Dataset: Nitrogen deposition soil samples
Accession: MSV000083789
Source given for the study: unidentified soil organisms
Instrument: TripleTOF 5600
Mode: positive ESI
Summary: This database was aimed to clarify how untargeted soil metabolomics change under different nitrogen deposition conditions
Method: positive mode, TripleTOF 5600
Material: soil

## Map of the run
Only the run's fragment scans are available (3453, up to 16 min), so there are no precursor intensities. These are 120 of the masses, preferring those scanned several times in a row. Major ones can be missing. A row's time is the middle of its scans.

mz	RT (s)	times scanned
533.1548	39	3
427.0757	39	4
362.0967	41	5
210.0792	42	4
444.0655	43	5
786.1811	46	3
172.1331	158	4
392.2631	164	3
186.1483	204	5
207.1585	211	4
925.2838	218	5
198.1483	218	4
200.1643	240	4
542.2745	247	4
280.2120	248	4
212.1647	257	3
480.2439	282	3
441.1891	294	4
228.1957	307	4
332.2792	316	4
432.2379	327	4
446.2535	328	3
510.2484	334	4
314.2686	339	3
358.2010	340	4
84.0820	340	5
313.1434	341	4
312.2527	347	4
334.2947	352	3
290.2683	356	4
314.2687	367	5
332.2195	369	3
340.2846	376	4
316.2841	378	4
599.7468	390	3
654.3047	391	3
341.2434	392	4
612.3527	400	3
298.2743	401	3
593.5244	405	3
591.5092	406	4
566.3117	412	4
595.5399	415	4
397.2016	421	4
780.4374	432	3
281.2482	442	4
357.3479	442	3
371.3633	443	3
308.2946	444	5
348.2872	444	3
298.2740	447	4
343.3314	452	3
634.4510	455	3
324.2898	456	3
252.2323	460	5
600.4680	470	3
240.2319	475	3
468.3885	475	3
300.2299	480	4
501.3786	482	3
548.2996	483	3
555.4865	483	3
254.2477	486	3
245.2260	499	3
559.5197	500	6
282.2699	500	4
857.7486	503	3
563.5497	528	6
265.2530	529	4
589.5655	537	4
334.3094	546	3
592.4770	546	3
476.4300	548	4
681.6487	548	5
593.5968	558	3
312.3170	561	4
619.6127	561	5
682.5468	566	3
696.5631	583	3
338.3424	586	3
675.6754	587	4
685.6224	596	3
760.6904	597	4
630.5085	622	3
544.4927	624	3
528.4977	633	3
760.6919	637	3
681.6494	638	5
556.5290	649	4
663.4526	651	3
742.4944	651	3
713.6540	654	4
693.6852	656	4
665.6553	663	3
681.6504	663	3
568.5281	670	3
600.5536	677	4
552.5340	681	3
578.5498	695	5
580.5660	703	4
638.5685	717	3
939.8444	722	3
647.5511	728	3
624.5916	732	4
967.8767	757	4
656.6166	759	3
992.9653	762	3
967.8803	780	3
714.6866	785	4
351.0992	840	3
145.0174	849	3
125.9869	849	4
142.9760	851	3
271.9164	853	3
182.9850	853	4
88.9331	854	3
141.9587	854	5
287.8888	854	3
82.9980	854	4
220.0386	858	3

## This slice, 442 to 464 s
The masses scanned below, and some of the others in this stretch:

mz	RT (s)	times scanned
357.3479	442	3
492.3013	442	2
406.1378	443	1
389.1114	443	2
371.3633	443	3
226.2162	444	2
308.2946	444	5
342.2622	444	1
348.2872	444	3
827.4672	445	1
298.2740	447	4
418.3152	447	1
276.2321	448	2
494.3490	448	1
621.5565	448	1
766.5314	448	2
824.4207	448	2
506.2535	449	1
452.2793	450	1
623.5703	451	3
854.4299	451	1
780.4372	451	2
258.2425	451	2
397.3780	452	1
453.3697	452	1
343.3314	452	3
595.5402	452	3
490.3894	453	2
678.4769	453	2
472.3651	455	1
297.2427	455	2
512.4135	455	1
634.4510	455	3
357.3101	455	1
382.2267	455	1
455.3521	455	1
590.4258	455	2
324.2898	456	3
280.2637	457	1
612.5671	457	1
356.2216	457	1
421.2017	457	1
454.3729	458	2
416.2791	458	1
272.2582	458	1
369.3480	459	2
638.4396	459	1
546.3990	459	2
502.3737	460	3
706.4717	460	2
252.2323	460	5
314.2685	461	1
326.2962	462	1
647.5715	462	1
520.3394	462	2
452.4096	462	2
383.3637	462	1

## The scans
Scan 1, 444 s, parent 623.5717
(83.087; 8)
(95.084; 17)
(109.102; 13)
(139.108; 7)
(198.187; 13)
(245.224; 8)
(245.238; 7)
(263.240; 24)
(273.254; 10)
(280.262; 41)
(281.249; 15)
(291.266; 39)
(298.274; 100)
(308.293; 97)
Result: By mass alone: 109.102 C8H13+. Ranked ion formulas (unconfirmed): C38H75N2O4+ 0.57. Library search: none.

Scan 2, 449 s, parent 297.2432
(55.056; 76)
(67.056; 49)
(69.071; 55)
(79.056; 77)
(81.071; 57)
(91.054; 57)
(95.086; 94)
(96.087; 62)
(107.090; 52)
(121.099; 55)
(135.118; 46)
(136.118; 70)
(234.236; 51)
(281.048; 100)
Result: The ion is C18H33O3+. Much of the strong signal is not assigned to this ion.

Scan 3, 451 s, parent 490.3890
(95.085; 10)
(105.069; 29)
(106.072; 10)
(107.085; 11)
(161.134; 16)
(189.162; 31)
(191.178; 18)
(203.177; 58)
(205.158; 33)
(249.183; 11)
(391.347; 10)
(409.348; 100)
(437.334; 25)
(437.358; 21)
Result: C30H52NO4+; most likely C30H48O4 as [M+NH4]+. No structure assigned. (p = 0.92). Likely class: Prenol lipids. This scan alone may not settle the call.
Chance of each structure for C30H48O4 [M+NH4]+: Maslinic acid, CC1(C)CCC2(C(=O)O)CCC3(C)C(=CCC4C5(C)CC(O)C(O)C(C)(C)C5CCC43C)C2C1, p=18%; Corosolic acid, CC1CCC2(C(=O)O)CCC3(C)C(=CCC4C5(C)CC(O)C(O)C(C)(C)C5CCC43C)C2C1C, p=11%; Hederagenin, CC1(C)CCC2(C(=O)O)CCC3(C)C(=CCC4C5(C)CCC(O)C(C)(CO)C5CCC43C)C2C1, p=4%; something else, p=67%

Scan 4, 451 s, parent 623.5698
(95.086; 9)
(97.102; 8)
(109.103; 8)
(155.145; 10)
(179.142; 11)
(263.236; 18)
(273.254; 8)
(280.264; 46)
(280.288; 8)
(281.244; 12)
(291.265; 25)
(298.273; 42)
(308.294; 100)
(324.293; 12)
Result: By mass alone: 97.102 C7H13+, 95.086 C7H11+. Ranked ion formulas (unconfirmed): C38H75N2O4+ 0.24. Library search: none.

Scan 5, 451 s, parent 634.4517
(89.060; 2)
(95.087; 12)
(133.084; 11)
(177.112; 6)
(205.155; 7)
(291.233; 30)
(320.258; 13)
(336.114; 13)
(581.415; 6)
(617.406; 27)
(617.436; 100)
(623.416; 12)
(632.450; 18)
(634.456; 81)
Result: The ion is C33H64NO10+. This scan alone may not settle the call.

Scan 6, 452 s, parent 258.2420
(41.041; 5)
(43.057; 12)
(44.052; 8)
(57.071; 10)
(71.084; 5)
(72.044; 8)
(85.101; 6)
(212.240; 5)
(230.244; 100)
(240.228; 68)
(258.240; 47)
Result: The ion is C15H32NO2+. This scan alone may not settle the call.

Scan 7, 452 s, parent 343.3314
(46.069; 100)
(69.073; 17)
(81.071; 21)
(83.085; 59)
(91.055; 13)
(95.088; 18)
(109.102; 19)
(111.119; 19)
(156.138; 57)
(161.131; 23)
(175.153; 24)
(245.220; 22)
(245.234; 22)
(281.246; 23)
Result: By mass alone: 109.102 C8H13+, 91.055 C7H7+, 83.085 C6H11+. No confident formula. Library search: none.

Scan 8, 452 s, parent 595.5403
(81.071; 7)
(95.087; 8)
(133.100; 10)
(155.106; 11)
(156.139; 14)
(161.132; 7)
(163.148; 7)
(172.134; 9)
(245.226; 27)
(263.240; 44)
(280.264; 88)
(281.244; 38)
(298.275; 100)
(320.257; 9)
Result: The ion is C36H71N2O4+. (p = 0.99)

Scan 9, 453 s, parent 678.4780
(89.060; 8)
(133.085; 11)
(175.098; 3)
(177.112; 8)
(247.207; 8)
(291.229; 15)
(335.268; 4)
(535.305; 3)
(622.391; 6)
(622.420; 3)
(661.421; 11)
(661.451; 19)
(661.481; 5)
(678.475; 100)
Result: The ion is C35H68NO11+. (p = 1.00)

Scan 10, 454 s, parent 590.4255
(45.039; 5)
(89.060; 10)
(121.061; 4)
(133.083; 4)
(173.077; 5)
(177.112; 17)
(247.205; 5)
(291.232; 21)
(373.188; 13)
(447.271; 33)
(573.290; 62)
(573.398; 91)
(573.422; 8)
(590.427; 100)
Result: Neutral losses: NH3 to 573.398. C31H60NO9+; most likely C31H56O9 as [M+NH4]+. No structure assigned. This scan alone may not settle the call. (p = 0.73).
Chance of each structure for C31H56O9 [M+NH4]+: CCCCCCC(C)(C)c1ccc(OCCOCCOCCOCCOCCOCCOCCOCCO)cc1, p=13%; CCCCCCCCCc1ccc(OCCOCCOCCOCCOCCOCCOCCOCCO)cc1, p=13%; something else, p=74%

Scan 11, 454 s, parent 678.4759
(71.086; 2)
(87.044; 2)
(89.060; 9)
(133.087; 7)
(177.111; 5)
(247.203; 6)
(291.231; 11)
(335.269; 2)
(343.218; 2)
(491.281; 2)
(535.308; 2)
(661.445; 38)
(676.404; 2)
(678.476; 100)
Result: Ion formula probably C35H68NO11+. This scan alone may not settle the call.

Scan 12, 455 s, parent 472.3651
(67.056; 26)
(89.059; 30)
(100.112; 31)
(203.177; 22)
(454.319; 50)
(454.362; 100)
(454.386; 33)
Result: By mass alone: 100.112 C6H14N+, 89.059 C4H9O2+. Possible markers: 89.059 (polyethylene glycol unit). No confident formula. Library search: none.

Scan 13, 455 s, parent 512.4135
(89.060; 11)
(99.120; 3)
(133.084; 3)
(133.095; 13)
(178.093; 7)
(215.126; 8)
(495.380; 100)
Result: The ion is C26H58NO8+. This scan alone may not settle the call.

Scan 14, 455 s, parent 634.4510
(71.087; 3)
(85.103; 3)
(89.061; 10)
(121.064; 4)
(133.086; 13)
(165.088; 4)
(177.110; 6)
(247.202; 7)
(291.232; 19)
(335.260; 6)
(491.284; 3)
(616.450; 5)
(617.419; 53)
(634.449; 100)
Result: The ion is C33H64NO10+. This scan alone may not settle the call.

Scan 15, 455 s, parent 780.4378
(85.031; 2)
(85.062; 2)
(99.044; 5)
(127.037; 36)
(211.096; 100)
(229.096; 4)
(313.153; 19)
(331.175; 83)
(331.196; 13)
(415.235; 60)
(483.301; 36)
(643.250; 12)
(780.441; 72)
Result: The ion is C37H66NO16+. (p = 1.00) Likely class: Saccharolipids.

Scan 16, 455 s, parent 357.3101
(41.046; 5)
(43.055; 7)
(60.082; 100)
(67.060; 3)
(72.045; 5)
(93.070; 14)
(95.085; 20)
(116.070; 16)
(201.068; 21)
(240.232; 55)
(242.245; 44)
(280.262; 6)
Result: Ion formula probably C20H41N2O3+. (p = 0.59).
Chance of each structure: [1-carboxy-2-(dodecanoylamino)butyl]-trimethylazanium, CCCCCCCCCCCC(=O)NC(CC)C(C(=O)[O-])[N+](C)(C)C as [M+H]+, p=12%; 17-oxo-17-(propylamino)heptadec-11-enoic acid, CCCNC(=O)CCCCC=CCCCCCCCCCC(=O)O as [M+NH4]+, p=3%; something else, p=85%

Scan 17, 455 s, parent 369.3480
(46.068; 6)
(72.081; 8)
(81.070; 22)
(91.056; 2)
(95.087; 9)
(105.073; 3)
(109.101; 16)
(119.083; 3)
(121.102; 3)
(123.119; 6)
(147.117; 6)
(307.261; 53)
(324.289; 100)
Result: The ion is C22H45N2O2+. (p = 0.99)

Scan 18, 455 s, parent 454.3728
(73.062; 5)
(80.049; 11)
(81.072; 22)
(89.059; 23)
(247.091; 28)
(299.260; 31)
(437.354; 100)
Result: The ion is C23H52NO7+. This scan alone may not settle the call.

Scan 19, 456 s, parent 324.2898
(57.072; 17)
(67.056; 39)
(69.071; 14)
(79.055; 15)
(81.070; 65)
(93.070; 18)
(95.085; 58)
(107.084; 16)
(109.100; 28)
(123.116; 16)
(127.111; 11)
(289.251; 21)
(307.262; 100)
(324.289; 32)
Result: The ion is C20H38NO2+. (p = 1.00)

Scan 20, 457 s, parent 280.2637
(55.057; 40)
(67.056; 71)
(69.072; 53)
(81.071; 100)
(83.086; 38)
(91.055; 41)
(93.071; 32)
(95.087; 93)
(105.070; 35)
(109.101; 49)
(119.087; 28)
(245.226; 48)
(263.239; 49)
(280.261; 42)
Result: Neutral losses: H2O + NH3 to 245.226. The ion is C18H34NO+. Another ion of the same compound would help confirm this.

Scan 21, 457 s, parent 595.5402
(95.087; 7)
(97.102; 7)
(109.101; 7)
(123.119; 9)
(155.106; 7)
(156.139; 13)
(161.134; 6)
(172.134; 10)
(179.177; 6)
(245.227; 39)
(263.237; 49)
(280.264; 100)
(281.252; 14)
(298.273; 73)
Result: The ion is C36H71N2O4+. (p = 0.99)

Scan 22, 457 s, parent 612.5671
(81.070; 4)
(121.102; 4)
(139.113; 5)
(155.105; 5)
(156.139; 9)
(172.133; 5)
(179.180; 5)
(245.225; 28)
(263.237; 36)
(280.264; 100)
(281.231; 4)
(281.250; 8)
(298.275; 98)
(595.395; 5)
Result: The ion is C36H74N3O4+. Another ion of the same compound would help confirm this. (p = 0.94)

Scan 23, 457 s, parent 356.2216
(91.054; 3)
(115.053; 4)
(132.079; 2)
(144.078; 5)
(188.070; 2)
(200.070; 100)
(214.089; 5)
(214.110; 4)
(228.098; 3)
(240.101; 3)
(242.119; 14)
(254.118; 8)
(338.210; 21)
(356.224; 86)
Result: The ion is C22H30NO3+. (p = 1.00) Likely class: Pyridines and derivatives.

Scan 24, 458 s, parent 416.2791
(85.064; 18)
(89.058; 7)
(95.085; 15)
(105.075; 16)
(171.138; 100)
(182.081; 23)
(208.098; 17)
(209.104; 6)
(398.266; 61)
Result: Likely Piericidin-A1-CD, CC=C(C)C(O)C(C)C=C(C)C=CCC(C)=CCc1[nH]c(OC)c(OC)c(=O)c1C or a close isomer (C25H37NO4, [M+H]+). This scan alone may not settle the call. (p = 0.71).
Chance of each structure for C25H37NO4 [M+H]+: Piericidin-A1-CD, CC=C(C)C(O)C(C)C=C(C)C=CCC(C)=CCc1[nH]c(OC)c(OC)c(=O)c1C, p=33%; CC=C(C)C(O)C(C)C=CC(C)=CCC(C)=CCc1[nH]c(OC)c(OC)c(=O)c1C, p=6%; COc1[nH]c(CC=C(C)CC=CC(C)=CC(C)C=C(C)C(C)O)c(C)c(=O)c1OC, p=5%; CC=CC(OC)C(C)C=C(C)C=CCC(C)=CCc1[nH]c(OC)c(OC)c(=O)c1C, p=5%; something else, p=51%

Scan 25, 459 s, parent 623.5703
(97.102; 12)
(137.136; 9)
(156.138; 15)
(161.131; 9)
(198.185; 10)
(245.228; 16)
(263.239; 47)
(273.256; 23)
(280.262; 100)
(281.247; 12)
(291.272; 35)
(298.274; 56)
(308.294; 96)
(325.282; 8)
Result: No confident formula. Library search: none.

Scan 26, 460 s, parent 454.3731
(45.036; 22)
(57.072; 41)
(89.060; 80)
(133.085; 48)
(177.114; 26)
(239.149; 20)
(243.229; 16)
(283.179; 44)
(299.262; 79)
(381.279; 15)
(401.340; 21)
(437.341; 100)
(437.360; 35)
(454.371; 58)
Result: The ion is C23H52NO7+. This scan alone may not settle the call.

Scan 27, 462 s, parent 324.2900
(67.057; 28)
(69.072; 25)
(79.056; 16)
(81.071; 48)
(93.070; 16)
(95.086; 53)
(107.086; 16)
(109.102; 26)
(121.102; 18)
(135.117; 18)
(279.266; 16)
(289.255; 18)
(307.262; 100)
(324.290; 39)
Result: The ion is C20H38NO2+. (p = 1.00)

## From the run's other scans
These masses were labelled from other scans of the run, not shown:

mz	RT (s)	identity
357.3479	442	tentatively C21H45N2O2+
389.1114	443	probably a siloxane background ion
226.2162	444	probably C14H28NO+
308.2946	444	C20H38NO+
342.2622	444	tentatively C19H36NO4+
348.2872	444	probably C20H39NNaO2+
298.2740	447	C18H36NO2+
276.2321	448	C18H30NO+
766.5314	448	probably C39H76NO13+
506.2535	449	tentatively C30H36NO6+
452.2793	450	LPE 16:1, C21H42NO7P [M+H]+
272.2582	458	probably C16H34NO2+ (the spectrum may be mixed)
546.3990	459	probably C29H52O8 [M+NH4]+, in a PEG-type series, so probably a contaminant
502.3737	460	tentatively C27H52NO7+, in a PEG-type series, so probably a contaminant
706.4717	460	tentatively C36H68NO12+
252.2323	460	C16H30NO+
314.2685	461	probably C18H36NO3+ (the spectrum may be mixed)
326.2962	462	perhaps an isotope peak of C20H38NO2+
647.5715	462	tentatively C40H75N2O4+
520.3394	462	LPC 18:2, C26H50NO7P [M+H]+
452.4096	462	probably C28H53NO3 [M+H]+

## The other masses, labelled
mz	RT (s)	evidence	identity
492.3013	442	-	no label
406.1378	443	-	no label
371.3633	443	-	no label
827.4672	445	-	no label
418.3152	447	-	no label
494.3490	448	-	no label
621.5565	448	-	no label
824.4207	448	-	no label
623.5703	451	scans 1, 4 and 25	no label
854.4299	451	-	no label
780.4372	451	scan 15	C37H66NO16+
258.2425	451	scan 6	probably C15H32NO2+
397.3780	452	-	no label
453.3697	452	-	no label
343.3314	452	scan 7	no label
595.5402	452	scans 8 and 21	C36H71N2O4+
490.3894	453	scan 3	probably C30H48O4 [M+NH4]+
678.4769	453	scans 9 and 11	C35H68NO11+, in a PEG-type series, so probably a contaminant
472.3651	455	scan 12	no label
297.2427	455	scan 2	probably C18H33O3+ (the spectrum may be mixed)
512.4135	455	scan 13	probably C26H58NO8+
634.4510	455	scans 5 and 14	probably C33H64NO10+, in a PEG-type series, so probably a contaminant
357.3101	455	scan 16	tentatively C20H41N2O3+
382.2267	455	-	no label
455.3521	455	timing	probably [M+H-H2O]+ of the molecule that gives 490.3894 (C30H48O4)
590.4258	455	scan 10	probably C31H56O9 [M+NH4]+, in a PEG-type series, so probably a contaminant
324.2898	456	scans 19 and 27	C20H38NO2+
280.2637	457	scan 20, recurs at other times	probably C18H34NO+ (perhaps background, or a peak's tail)
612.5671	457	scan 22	probably C36H74N3O4+
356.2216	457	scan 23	C22H30NO3+
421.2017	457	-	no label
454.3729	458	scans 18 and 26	probably C23H52NO7+
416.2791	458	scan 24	likely Piericidin-A1-CD or an isomer, C25H37NO4 [M+H]+
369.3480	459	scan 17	C22H45N2O2+
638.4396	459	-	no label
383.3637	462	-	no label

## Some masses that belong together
- At 453 s, 2 masses probably come from one molecule, C30H48O4: 490.3894 [M+NH4]+ and 455.3521 [M+H-H2O]+.